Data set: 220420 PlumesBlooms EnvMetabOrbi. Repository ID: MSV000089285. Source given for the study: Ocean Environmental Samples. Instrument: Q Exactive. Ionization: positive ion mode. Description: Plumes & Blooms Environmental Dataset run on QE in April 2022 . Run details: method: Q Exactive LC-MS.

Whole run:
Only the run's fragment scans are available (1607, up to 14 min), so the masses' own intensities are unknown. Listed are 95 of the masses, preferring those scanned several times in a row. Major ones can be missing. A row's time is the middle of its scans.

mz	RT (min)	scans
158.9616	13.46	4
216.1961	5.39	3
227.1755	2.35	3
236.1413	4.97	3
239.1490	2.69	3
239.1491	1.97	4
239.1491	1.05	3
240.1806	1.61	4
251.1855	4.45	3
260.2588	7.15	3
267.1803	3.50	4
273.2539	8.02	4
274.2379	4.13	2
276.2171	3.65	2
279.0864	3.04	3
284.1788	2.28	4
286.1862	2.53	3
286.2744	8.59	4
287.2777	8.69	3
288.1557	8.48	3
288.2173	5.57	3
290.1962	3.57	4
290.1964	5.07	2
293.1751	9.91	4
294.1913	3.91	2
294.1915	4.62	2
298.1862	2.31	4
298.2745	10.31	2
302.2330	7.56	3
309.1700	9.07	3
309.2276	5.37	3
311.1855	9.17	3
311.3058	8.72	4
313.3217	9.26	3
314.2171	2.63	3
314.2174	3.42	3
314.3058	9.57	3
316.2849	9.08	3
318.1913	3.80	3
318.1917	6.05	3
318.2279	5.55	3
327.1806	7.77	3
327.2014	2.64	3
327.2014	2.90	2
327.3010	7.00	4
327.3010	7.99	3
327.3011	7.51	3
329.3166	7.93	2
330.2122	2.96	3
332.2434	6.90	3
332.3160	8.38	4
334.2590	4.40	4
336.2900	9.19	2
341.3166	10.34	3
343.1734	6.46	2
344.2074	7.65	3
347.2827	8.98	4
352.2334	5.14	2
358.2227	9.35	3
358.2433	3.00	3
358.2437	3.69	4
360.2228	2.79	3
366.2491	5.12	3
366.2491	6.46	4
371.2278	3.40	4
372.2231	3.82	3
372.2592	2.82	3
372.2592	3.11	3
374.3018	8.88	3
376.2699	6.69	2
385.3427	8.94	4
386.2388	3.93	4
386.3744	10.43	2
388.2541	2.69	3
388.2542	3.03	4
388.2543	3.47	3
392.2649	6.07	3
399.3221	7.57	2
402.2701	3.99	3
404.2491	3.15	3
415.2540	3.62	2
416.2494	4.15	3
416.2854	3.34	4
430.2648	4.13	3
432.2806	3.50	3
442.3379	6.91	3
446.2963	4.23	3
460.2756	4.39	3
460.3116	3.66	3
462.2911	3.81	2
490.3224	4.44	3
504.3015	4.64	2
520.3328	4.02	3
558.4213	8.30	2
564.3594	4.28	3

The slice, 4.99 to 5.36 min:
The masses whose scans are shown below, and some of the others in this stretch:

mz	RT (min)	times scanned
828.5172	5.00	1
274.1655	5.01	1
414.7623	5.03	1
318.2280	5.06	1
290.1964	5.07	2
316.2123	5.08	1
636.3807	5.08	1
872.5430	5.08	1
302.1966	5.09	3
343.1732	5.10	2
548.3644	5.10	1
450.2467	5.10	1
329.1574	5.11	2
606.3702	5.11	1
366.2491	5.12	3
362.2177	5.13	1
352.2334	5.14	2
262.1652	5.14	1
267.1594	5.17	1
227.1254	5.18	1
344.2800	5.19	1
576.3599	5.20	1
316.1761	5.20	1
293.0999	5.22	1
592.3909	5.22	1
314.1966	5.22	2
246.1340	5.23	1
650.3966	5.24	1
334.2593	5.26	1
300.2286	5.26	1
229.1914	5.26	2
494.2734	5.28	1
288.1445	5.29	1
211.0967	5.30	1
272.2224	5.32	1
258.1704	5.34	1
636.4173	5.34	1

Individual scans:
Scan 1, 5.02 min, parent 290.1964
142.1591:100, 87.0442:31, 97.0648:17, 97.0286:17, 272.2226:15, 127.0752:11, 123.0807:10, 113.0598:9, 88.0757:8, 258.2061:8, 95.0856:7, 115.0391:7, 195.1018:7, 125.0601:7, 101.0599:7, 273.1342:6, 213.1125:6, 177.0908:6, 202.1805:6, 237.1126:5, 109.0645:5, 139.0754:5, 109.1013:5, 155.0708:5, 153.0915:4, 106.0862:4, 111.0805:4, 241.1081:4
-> Best ion formula, uncertain: C14H28NO5+.
Peak assignments:
- 213.1125: C11H17O4+
- 202.1805: C11H24NO2+ (C3H4O3 lost)
- 195.1018: C11H15O3+
- 177.0908: C11H13O2+
- 155.0708: C8H11O3+
- 153.0915: C9H13O2+
- 142.1591: C9H20N+ (C5H8O5 lost)
- 139.0754: C8H11O2+
- 127.0752: C7H11O2+ (C7H17NO3 lost)
- 125.0601: C7H9O2+
- 123.0807: C8H11O+
- 115.0391: C5H7O3+ (C9H21NO2 lost)
- 113.0598: C6H9O2+ (C8H19NO3 lost)
- 111.0805: C7H11O+ (C7H17NO4 lost)
- 109.1013: C8H13+ (C6H15NO5 lost)
- 109.0645: C7H9O+
- 106.0862: C4H12NO2+ (C10H16O3 lost)
- 101.0599: C5H9O2+ (C9H19NO3 lost)
- 97.0648: C6H9O+ (C8H19NO4 lost)
- 97.0286: C5H5O2+
- 95.0856: C7H11+ (C7H17NO5 lost)
- 88.0757: C4H10NO+
- 87.0442: C4H7O2+

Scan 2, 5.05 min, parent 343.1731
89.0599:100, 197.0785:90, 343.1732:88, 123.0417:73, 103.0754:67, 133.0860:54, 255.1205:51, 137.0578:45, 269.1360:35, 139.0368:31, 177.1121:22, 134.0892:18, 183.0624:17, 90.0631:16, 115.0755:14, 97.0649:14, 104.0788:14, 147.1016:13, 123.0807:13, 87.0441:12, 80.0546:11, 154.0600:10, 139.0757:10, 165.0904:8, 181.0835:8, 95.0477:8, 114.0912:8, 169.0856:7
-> Ion C15H28NaO7+, likely [M+Na]+ of C15H28O7; structure open. A better scan would help confirm this.
Peak assignments:
- 343.1732: C15H28NaO7+ precursor
- 269.1360: C12H22NaO5+ (C3H6O2 lost)
- 255.1205: C11H20NaO5+ (C4H8O2 lost)
- 197.0785: C8H14NaO4+ (C7H14O3 lost)
- 183.0624: C7H12NaO4+ (C8H16O3 lost)
- 181.0835: C8H14NaO3+ (C7H14O4 lost)
- 177.1121: C8H17O4+ (C7H11NaO3 lost)
- 169.0856: C9H13O3+
- 165.0904: C10H13O2+
- 147.1016: C7H15O3+ (C8H13NaO4 lost)
- 139.0757: C8H11O2+
- 139.0368: C5H8NaO3+
- 137.0578: C6H10NaO2+
- 133.0860: C6H13O3+
- 123.0807: C8H11O+
- 123.0417: C5H8NaO2+
- 115.0755: C6H11O2+
- 103.0754: C5H11O2+
- 97.0649: C6H9O+
- 95.0477: C4H8NaO+
- 89.0599: C4H9O2+
- 87.0441: C4H7O2+

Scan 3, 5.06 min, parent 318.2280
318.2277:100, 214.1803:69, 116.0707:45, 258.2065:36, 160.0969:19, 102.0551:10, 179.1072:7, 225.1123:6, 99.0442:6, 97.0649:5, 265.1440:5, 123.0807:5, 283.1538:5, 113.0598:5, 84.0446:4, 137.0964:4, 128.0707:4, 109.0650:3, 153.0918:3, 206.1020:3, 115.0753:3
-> Best ion formula, uncertain: C16H32NO5+.
Peak assignments:
- 318.2277: C16H32NO5+ precursor
- 258.2065: C14H28NO3+ (C2H4O2 lost)
- 214.1803: C12H24NO2+ (C4H8O3 lost)
- 206.1020: C8H16NO5+ (C8H16 lost)
- 160.0969: C7H14NO3+ (C9H18O2 lost)
- 153.0918: C9H13O2+
- 137.0964: C9H13O+
- 128.0707: C6H10NO2+ (C10H22O3 lost)
- 123.0807: C8H11O+
- 116.0707: C5H10NO2+
- 115.0753: C6H11O2+
- 113.0598: C6H9O2+
- 109.0650: C7H9O+
- 102.0551: C4H8NO2+
- 99.0442: C5H7O2+
- 97.0649: C6H9O+
- 84.0446: C4H6NO+

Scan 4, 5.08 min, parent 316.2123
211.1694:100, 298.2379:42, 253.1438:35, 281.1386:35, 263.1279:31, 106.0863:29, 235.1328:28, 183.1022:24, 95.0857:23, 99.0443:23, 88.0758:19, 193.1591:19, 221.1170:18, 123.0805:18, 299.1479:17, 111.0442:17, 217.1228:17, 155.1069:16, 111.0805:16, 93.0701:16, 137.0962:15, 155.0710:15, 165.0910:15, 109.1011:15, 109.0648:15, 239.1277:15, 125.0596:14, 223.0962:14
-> Best ion formula, uncertain: C16H30NO5+.
Peak assignments:
- 253.1438: C14H21O4+
- 239.1277: C13H19O4+
- 235.1328: C14H19O3+
- 221.1170: C13H17O3+
- 217.1228: C14H17O2+
- 211.1694: C13H23O2+ (C3H7NO3 lost)
- 193.1591: C13H21O+ (C3H9NO4 lost)
- 183.1022: C10H15O3+ (C6H15NO2 lost)
- 165.0910: C10H13O2+
- 155.1069: C9H15O2+ (C7H15NO3 lost)
- 155.0710: C8H11O3+ (C8H19NO2 lost)
- 137.0962: C9H13O+ (C7H17NO4 lost)
- 125.0596: C7H9O2+ (C9H21NO3 lost)
- 123.0805: C8H11O+ (C8H19NO4 lost)
- 111.0805: C7H11O+
- 111.0442: C6H7O2+
- 109.1011: C8H13+
- 109.0648: C7H9O+
- 106.0863: C4H12NO2+
- 99.0443: C5H7O2+
- 95.0857: C7H11+
- 93.0701: C7H9+
- 88.0758: C4H10NO+
Possible structures for C16H26O5 [M+NH4]+ (probability):
- Artemether, COC1OC2OC3(C)CCC4C(C)CCC(C1C)C24OO3 0.24
- not listed 0.76

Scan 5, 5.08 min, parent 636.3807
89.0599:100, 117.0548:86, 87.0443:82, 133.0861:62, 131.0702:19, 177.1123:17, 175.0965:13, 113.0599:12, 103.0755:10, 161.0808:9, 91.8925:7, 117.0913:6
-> [M+NH4]+ of C27H54O15, probably COC(=O)COCCOCCOCCOCCOCCOCCOCCOCCOCCOCCOCCOCCO. Class: Carboxylic acids and derivatives.
Peak assignments:
- 177.1123: C8H17O4+ (piece *CCOCCOCCOCCO)
- 175.0965: C8H15O4+
- 161.0808: C7H13O4+
- 133.0861: C6H13O3+ (piece *CCOCCOCCO)
- 131.0702: C6H11O3+
- 117.0913: C6H13O2+
- 117.0548: C5H9O3+
- 113.0599: C6H9O2+
- 103.0755: C5H11O2+
- 89.0599: C4H9O2+ (piece *CCOCCO)
- 87.0443: C4H7O2+
Possible structures for C27H54O15 [M+NH4]+ (probability):
- COC(=O)COCCOCCOCCOCCOCCOCCOCCOCCOCCOCCOCCOCCO 0.71
- O=C(O)CCOCCOCCOCCOCCOCCOCCOCCOCCOCCOCCOCCOCCO 0.06
- not listed 0.23

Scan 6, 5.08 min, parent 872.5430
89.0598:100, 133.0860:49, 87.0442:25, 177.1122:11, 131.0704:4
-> [M+NH4]+ of C38H78O20, probably OCCOCCOCCOCCOCCOCCOCCOCCOCCOCCOCCOCCOCCOCCOCCOCCOCCOCCOCCO.
Peak assignments:
- 177.1122: C8H17O4+ (piece *CCOCCOCCOCCO)
- 133.0860: C6H13O3+ (piece *CCOCCOCCO)
- 131.0704: C6H11O3+
- 89.0598: C4H9O2+ (piece *CCOCCO)
- 87.0442: C4H7O2+
Possible structures for C38H78O20 [M+NH4]+ (probability):
- OCCOCCOCCOCCOCCOCCOCCOCCOCCOCCOCCOCCOCCOCCOCCOCCOCCOCCOCCO 0.73
- not listed 0.27

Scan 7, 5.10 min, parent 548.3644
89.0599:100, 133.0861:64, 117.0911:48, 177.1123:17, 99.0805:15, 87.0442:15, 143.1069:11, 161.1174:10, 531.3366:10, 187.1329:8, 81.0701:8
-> Ion C24H54NO12+, likely [M+NH4]+ of C24H50O12; structure open. Class: Organooxygen compounds.
Peak assignments:
- 531.3366: C24H51O12+ (NH3 lost)
- 187.1329: C10H19O3+
- 177.1123: C8H17O4+
- 161.1174: C8H17O3+
- 143.1069: C8H15O2+
- 133.0861: C6H13O3+
- 117.0911: C6H13O2+
- 99.0805: C6H11O+
- 89.0599: C4H9O2+
- 87.0442: C4H7O2+
- 81.0701: C6H9+

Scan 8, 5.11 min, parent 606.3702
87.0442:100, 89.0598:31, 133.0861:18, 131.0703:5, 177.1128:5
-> Ion C26H56NO14+, likely [M+NH4]+ of C26H52O14; structure open.
Peak assignments:
- 177.1128: C8H17O4+
- 133.0861: C6H13O3+
- 131.0703: C6H11O3+
- 89.0598: C4H9O2+
- 87.0442: C4H7O2+
Possible structures for C26H52O14 [M+NH4]+ (probability):
- CC(=O)OCCOCCOCCOCCOCCOCCOCCOCCOCCOCCOCCOCCO (in silico) 0.23
- not listed 0.77

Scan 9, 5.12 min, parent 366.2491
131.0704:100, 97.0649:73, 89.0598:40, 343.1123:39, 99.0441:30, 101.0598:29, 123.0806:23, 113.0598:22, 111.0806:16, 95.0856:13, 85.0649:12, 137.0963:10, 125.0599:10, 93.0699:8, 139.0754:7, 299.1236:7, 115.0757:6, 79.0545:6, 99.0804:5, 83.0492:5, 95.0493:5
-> Ion C17H36NO7+, likely [M+NH4]+ of C17H32O7; structure open.
Peak assignments:
- 139.0754: C8H11O2+
- 137.0963: C9H13O+
- 131.0704: C6H11O3+
- 125.0599: C7H9O2+
- 123.0806: C8H11O+
- 115.0757: C6H11O2+
- 113.0598: C6H9O2+
- 111.0806: C7H11O+
- 101.0598: C5H9O2+
- 99.0804: C6H11O+
- 99.0441: C5H7O2+
- 97.0649: C6H9O+
- 95.0856: C7H11+
- 95.0493: C6H7O+
- 93.0699: C7H9+
- 89.0598: C4H9O2+
- 85.0649: C5H9O+
- 83.0492: C5H7O+
- 79.0545: C6H7+

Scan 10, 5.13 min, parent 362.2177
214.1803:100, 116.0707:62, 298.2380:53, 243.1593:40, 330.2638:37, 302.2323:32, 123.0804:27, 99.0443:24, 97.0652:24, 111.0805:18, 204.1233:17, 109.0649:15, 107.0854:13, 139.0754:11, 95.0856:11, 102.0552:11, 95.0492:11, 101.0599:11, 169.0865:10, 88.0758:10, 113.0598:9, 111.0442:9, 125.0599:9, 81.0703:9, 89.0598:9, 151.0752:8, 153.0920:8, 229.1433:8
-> Composition C17H32NO7+; not identified further.
Peak assignments:
- 243.1593: C13H23O4+ (C4H9NO3 lost)
- 229.1433: C12H21O4+ (C5H11NO3 lost)
- 214.1803: C12H24NO2+ (C5H8O5 lost)
- 204.1233: C9H18NO4+ (C8H14O3 lost)
- 169.0865: C9H13O3+ (C8H19NO4 lost)
- 153.0920: C9H13O2+
- 151.0752: C9H11O2+
- 139.0754: C8H11O2+
- 125.0599: C7H9O2+
- 123.0804: C8H11O+
- 113.0598: C6H9O2+
- 111.0805: C7H11O+
- 111.0442: C6H7O2+
- 109.0649: C7H9O+
- 107.0854: C8H11+
- 101.0599: C5H9O2+
- 99.0443: C5H7O2+
- 97.0652: C6H9O+
- 95.0856: C7H11+
- 95.0492: C6H7O+
- 89.0598: C4H9O2+
- 81.0703: C6H9+

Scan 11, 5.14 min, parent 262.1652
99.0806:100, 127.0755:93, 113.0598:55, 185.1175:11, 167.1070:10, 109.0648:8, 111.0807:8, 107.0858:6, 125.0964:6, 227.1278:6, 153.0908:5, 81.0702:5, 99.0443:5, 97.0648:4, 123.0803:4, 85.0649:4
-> Composition C12H24NO5+; not identified further.
Peak assignments:
- 227.1278: C12H19O4+ (H2O + NH3 lost)
- 185.1175: C10H17O3+ (C2H7NO2 lost)
- 167.1070: C10H15O2+
- 153.0908: C9H13O2+
- 127.0755: C7H11O2+ (C5H13NO3 lost)
- 125.0964: C8H13O+ (C4H11NO4 lost)
- 123.0803: C8H11O+
- 113.0598: C6H9O2+ (C6H15NO3 lost)
- 111.0807: C7H11O+ (C5H13NO4 lost)
- 109.0648: C7H9O+
- 107.0858: C8H11+
- 99.0806: C6H11O+ (C6H13NO4 lost)
- 99.0443: C5H7O2+ (C7H17NO3 lost)
- 97.0648: C6H9O+ (C6H15NO4 lost)
- 85.0649: C5H9O+ (C7H15NO4 lost)
- 81.0702: C6H9+ (C6H15NO5 lost)

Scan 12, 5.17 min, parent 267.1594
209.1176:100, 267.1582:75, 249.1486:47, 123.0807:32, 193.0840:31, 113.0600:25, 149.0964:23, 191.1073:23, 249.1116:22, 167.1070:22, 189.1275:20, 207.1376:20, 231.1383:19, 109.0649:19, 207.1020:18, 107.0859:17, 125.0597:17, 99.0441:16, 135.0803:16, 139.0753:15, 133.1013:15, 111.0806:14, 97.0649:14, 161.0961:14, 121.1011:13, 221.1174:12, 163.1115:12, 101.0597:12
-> Composition C15H23O4+; not identified further.
Peak assignments:
- 267.1582: C15H23O4+ precursor
- 249.1486: C15H21O3+ (H2O lost)
- 231.1383: C15H19O2+ (2 H2O lost)
- 221.1174: C13H17O3+ (C2H6O lost)
- 209.1176: C12H17O3+ (C3H6O lost)
- 207.1376: C13H19O2+ (C2H4O2 lost)
- 207.1020: C12H15O3+ (C3H8O lost)
- 191.1073: C12H15O2+ (C3H8O2 lost)
- 189.1275: C13H17O+ (C2H6O3 lost)
- 167.1070: C10H15O2+ (C5H8O2 lost)
- 163.1115: C11H15O+ (C4H8O3 lost)
- 161.0961: C11H13O+ (C4H10O3 lost)
- 149.0964: C10H13O+ (C5H10O3 lost)
- 139.0753: C8H11O2+ (C7H12O2 lost)
- 135.0803: C9H11O+ (C6H12O3 lost)
- 133.1013: C10H13+ (C5H10O4 lost)
- 125.0597: C7H9O2+ (C8H14O2 lost)
- 123.0807: C8H11O+ (C7H12O3 lost)
- 121.1011: C9H13+ (C6H10O4 lost)
- 113.0600: C6H9O2+ (C9H14O2 lost)
- 111.0806: C7H11O+ (C8H12O3 lost)
- 109.0649: C7H9O+ (C8H14O3 lost)
- 107.0859: C8H11+ (C7H12O4 lost)
- 101.0597: C5H9O2+ (C10H14O2 lost)
- 99.0441: C5H7O2+ (C10H16O2 lost)
- 97.0649: C6H9O+ (C9H14O3 lost)

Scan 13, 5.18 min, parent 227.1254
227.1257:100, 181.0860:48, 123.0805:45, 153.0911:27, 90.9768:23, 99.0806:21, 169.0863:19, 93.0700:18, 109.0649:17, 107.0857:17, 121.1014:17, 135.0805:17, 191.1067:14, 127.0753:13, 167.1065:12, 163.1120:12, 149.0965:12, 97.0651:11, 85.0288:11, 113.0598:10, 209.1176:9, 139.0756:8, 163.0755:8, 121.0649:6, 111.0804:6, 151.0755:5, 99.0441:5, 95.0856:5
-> Best ion formula, uncertain: C10H20NaO4+. The call may need more than this one scan.
Peak assignments:
- 227.1257: C10H20NaO4+ precursor
- 167.1065: C10H15O2+
- 153.0911: C9H13O2+
- 149.0965: C10H13O+
- 139.0756: C8H11O2+
- 135.0805: C9H11O+
- 127.0753: C7H11O2+
- 123.0805: C8H11O+
- 121.1014: C9H13+
- 121.0649: C8H9O+
- 113.0598: C6H9O2+
- 111.0804: C7H11O+
- 109.0649: C7H9O+
- 107.0857: C8H11+
- 99.0806: C6H11O+ (C4H9NaO3 lost)
- 99.0441: C5H7O2+
- 97.0651: C6H9O+
- 95.0856: C7H11+
- 93.0700: C7H9+
- 85.0288: C4H5O2+

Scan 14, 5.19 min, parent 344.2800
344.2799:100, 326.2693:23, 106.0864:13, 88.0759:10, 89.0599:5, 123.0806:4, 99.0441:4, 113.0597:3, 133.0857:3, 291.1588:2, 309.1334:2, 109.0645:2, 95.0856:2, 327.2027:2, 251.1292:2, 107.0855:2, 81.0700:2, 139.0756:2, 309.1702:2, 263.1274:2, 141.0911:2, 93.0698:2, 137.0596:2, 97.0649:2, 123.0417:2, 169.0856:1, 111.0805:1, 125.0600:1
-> Composition C19H38NO4+; not identified further.
Peak assignments:
- 344.2799: C19H38NO4+ precursor
- 326.2693: C19H36NO3+ (H2O lost)
- 169.0856: C9H13O3+
- 141.0911: C8H13O2+
- 139.0756: C8H11O2+
- 137.0596: C8H9O2+
- 125.0600: C7H9O2+
- 123.0806: C8H11O+
- 113.0597: C6H9O2+
- 111.0805: C7H11O+
- 109.0645: C7H9O+
- 107.0855: C8H11+
- 106.0864: C4H12NO2+
- 99.0441: C5H7O2+
- 97.0649: C6H9O+
- 95.0856: C7H11+
- 93.0698: C7H9+
- 88.0759: C4H10NO+
- 81.0700: C6H9+

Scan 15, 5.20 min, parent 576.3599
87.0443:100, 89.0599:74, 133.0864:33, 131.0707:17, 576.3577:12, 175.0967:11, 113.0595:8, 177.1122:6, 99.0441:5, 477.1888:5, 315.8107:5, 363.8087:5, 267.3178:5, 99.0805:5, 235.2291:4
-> Ion C25H54NO13+, likely [M+NH4]+ of C25H50O13; structure open.
Peak assignments:
- 576.3577: C25H54NO13+ precursor
- 177.1122: C8H17O4+
- 175.0967: C8H15O4+
- 133.0864: C6H13O3+
- 131.0707: C6H11O3+
- 113.0595: C6H9O2+
- 99.0805: C6H11O+
- 99.0441: C5H7O2+
- 89.0599: C4H9O2+
- 87.0443: C4H7O2+
Possible structures for C25H50O13 [M+NH4]+ (probability):
- COCCOCCOCCOCCOCCOCCOCCOCCOCCOCCOCCC(=O)OC 0.05
- OCCOCCOCCOCCOCCOCCOCCOCCOCCOCCOCCOCC1CO1 0.05
- CCOC(=O)CCOCCOCCOCCOCCOCCOCCOCCOCCOCCOCCO 0.05
- COCCOCCOCCOCCOCCOCCOCCOCCOCCOCCOCCOC(C)=O 0.03
- not listed 0.82

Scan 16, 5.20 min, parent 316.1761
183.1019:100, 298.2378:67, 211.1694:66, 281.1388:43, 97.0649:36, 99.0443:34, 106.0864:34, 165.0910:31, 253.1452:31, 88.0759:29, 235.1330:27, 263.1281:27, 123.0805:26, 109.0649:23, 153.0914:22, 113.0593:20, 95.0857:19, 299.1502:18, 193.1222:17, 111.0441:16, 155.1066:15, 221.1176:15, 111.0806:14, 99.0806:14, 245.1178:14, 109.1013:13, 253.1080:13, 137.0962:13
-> Composition C15H26NO6+; not identified further.
Peak assignments:
- 299.1502: C15H23O6+ (NH3 lost)
- 281.1388: C15H21O5+ (H2O + NH3 lost)
- 263.1281: C15H19O4+ (2 H2O + NH3 lost)
- 253.1080: C13H17O5+
- 245.1178: C15H17O3+
- 235.1330: C14H19O3+
- 221.1176: C13H17O3+
- 211.1694: C13H23O2+ (C2H3NO4 lost)
- 193.1222: C12H17O2+ (C3H9NO4 lost)
- 183.1019: C10H15O3+ (C5H11NO3 lost)
- 165.0910: C10H13O2+ (C5H13NO4 lost)
- 155.1066: C9H15O2+ (C6H11NO4 lost)
- 153.0914: C9H13O2+ (C6H13NO4 lost)
- 137.0962: C9H13O+ (C6H13NO5 lost)
- 123.0805: C8H11O+ (C7H15NO5 lost)
- 113.0593: C6H9O2+
- 111.0806: C7H11O+
- 111.0441: C6H7O2+
- 109.1013: C8H13+
- 109.0649: C7H9O+
- 99.0806: C6H11O+
- 99.0443: C5H7O2+
- 97.0649: C6H9O+
- 95.0857: C7H11+

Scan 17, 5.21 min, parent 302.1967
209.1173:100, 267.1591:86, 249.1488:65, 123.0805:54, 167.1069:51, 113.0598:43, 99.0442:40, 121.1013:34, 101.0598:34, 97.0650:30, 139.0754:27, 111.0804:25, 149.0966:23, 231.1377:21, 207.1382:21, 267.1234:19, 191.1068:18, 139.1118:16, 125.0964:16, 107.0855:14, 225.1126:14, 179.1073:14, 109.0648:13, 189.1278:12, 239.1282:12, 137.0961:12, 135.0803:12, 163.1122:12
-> Ion C15H28NO5+, likely [M+NH4]+ of C15H24O5; structure open.
Peak assignments:
- 267.1591: C15H23O4+ (H2O + NH3 lost)
- 249.1488: C15H21O3+ (2 H2O + NH3 lost)
- 239.1282: C13H19O4+
- 231.1377: C15H19O2+
- 225.1126: C12H17O4+
- 209.1173: C12H17O3+
- 207.1382: C13H19O2+
- 191.1068: C12H15O2+
- 189.1278: C13H17O+
- 167.1069: C10H15O2+ (C5H13NO3 lost)
- 163.1122: C11H15O+
- 149.0966: C10H13O+
- 139.1118: C9H15O+ (C6H13NO4 lost)
- 139.0754: C8H11O2+ (C7H17NO3 lost)
- 137.0961: C9H13O+ (C6H15NO4 lost)
- 135.0803: C9H11O+
- 125.0964: C8H13O+ (C7H15NO4 lost)
- 123.0805: C8H11O+ (C7H17NO4 lost)
- 121.1013: C9H13+ (C6H15NO5 lost)
- 113.0598: C6H9O2+ (C9H19NO3 lost)
- 111.0804: C7H11O+ (C8H17NO4 lost)
- 109.0648: C7H9O+ (C8H19NO4 lost)
- 107.0855: C8H11+ (C7H17NO5 lost)
- 101.0598: C5H9O2+
- 99.0442: C5H7O2+
- 97.0650: C6H9O+

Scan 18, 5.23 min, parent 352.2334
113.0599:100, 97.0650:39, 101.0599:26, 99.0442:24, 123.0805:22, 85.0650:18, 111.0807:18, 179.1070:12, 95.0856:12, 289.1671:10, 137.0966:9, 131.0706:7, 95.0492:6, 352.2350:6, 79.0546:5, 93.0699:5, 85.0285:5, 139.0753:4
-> Ion C16H34NO7+, likely [M+NH4]+ of C16H30O7; structure open.
Peak assignments:
- 352.2350: C16H34NO7+ precursor
- 179.1070: C11H15O2+
- 139.0753: C8H11O2+
- 137.0966: C9H13O+
- 131.0706: C6H11O3+
- 123.0805: C8H11O+
- 113.0599: C6H9O2+
- 111.0807: C7H11O+
- 101.0599: C5H9O2+
- 99.0442: C5H7O2+
- 97.0650: C6H9O+
- 95.0856: C7H11+
- 95.0492: C6H7O+
- 93.0699: C7H9+
- 85.0650: C5H9O+
- 85.0285: C4H5O2+
- 79.0546: C6H7+

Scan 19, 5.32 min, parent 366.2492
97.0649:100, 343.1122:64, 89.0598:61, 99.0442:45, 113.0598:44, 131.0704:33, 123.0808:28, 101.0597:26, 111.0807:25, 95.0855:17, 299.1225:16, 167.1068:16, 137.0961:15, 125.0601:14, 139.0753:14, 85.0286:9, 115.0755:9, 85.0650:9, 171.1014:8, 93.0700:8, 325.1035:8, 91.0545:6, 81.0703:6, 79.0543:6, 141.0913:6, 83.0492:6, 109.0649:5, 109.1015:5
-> Ion C17H36NO7+, likely [M+NH4]+ of C17H32O7; structure open.
Peak assignments:
- 171.1014: C9H15O3+
- 167.1068: C10H15O2+
- 141.0913: C8H13O2+
- 139.0753: C8H11O2+
- 137.0961: C9H13O+
- 131.0704: C6H11O3+
- 125.0601: C7H9O2+
- 123.0808: C8H11O+
- 115.0755: C6H11O2+
- 113.0598: C6H9O2+
- 111.0807: C7H11O+
- 109.1015: C8H13+
- 109.0649: C7H9O+
- 101.0597: C5H9O2+
- 99.0442: C5H7O2+
- 97.0649: C6H9O+
- 95.0855: C7H11+
- 93.0700: C7H9+
- 91.0545: C7H7+
- 89.0598: C4H9O2+
- 85.0650: C5H9O+
- 85.0286: C4H5O2+
- 83.0492: C5H7O+
- 81.0703: C6H9+
- 79.0543: C6H7+

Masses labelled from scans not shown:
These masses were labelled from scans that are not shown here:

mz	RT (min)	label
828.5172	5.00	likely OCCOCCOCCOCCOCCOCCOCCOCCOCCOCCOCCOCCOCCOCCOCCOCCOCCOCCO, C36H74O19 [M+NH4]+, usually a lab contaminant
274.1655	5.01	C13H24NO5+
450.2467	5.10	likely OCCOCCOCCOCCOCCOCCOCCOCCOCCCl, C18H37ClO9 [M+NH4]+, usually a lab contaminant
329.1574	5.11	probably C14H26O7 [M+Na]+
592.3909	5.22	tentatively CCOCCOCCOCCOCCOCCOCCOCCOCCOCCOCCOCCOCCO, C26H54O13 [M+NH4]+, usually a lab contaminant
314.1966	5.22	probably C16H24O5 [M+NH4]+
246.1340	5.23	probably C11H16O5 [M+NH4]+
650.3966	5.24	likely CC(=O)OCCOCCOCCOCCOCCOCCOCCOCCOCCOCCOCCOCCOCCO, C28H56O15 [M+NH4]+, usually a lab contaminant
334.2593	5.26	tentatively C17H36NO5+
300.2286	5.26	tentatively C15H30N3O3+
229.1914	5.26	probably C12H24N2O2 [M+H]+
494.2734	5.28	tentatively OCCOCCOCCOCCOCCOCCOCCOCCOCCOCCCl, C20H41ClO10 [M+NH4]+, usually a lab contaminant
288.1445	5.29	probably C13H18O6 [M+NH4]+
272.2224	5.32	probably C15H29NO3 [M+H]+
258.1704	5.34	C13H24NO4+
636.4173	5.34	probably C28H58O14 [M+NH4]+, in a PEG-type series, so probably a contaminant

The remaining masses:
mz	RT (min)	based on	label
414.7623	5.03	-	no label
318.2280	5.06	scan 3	tentatively C16H32NO5+
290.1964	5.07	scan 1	tentatively C14H28NO5+
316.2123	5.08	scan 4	tentatively C16H30NO5+
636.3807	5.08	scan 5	likely COC(=O)COCCOCCOCCOCCOCCOCCOCCOCCOCCOCCOCCOCCO, C27H54O15 [M+NH4]+, usually a lab contaminant
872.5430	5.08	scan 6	likely OCCOCCOCCOCCOCCOCCOCCOCCOCCOCCOCCOCCOCCOCCOCCOCCOCCOCCOCCO, C38H78O20 [M+NH4]+, usually a lab contaminant
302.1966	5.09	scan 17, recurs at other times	probably C15H24O5 [M+NH4]+ (perhaps background, or a peak's tail)
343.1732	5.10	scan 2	probably C15H28O7 [M+Na]+
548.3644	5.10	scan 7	probably C24H50O12 [M+NH4]+, in a PEG-type series, so probably a contaminant
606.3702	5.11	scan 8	probably C26H52O14 [M+NH4]+, in a PEG-type series, so probably a contaminant
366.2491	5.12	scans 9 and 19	probably C17H32O7 [M+NH4]+
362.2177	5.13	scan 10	C17H32NO7+
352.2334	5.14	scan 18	probably C16H30O7 [M+NH4]+
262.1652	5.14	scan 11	C12H24NO5+
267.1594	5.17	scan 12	C15H23O4+
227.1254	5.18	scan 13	tentatively C10H20NaO4+
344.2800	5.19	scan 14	C19H38NO4+
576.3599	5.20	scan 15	probably C25H50O13 [M+NH4]+
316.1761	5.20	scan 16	C15H26NO6+
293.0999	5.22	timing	probably [M+Na]+ of the molecule that gives 288.1445 (C13H18O6)
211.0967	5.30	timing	probably [M+H-H2O]+ of the molecule that gives 246.1340 (C11H16O5)

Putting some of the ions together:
- At 5.23 min, 2 masses probably come from one molecule, C11H16O5: 246.1340 [M+NH4]+ and 211.0967 [M+H-H2O]+.
- At 5.29 min, 2 masses probably come from one molecule, C13H18O6: 288.1445 [M+NH4]+ and 293.0999 [M+Na]+.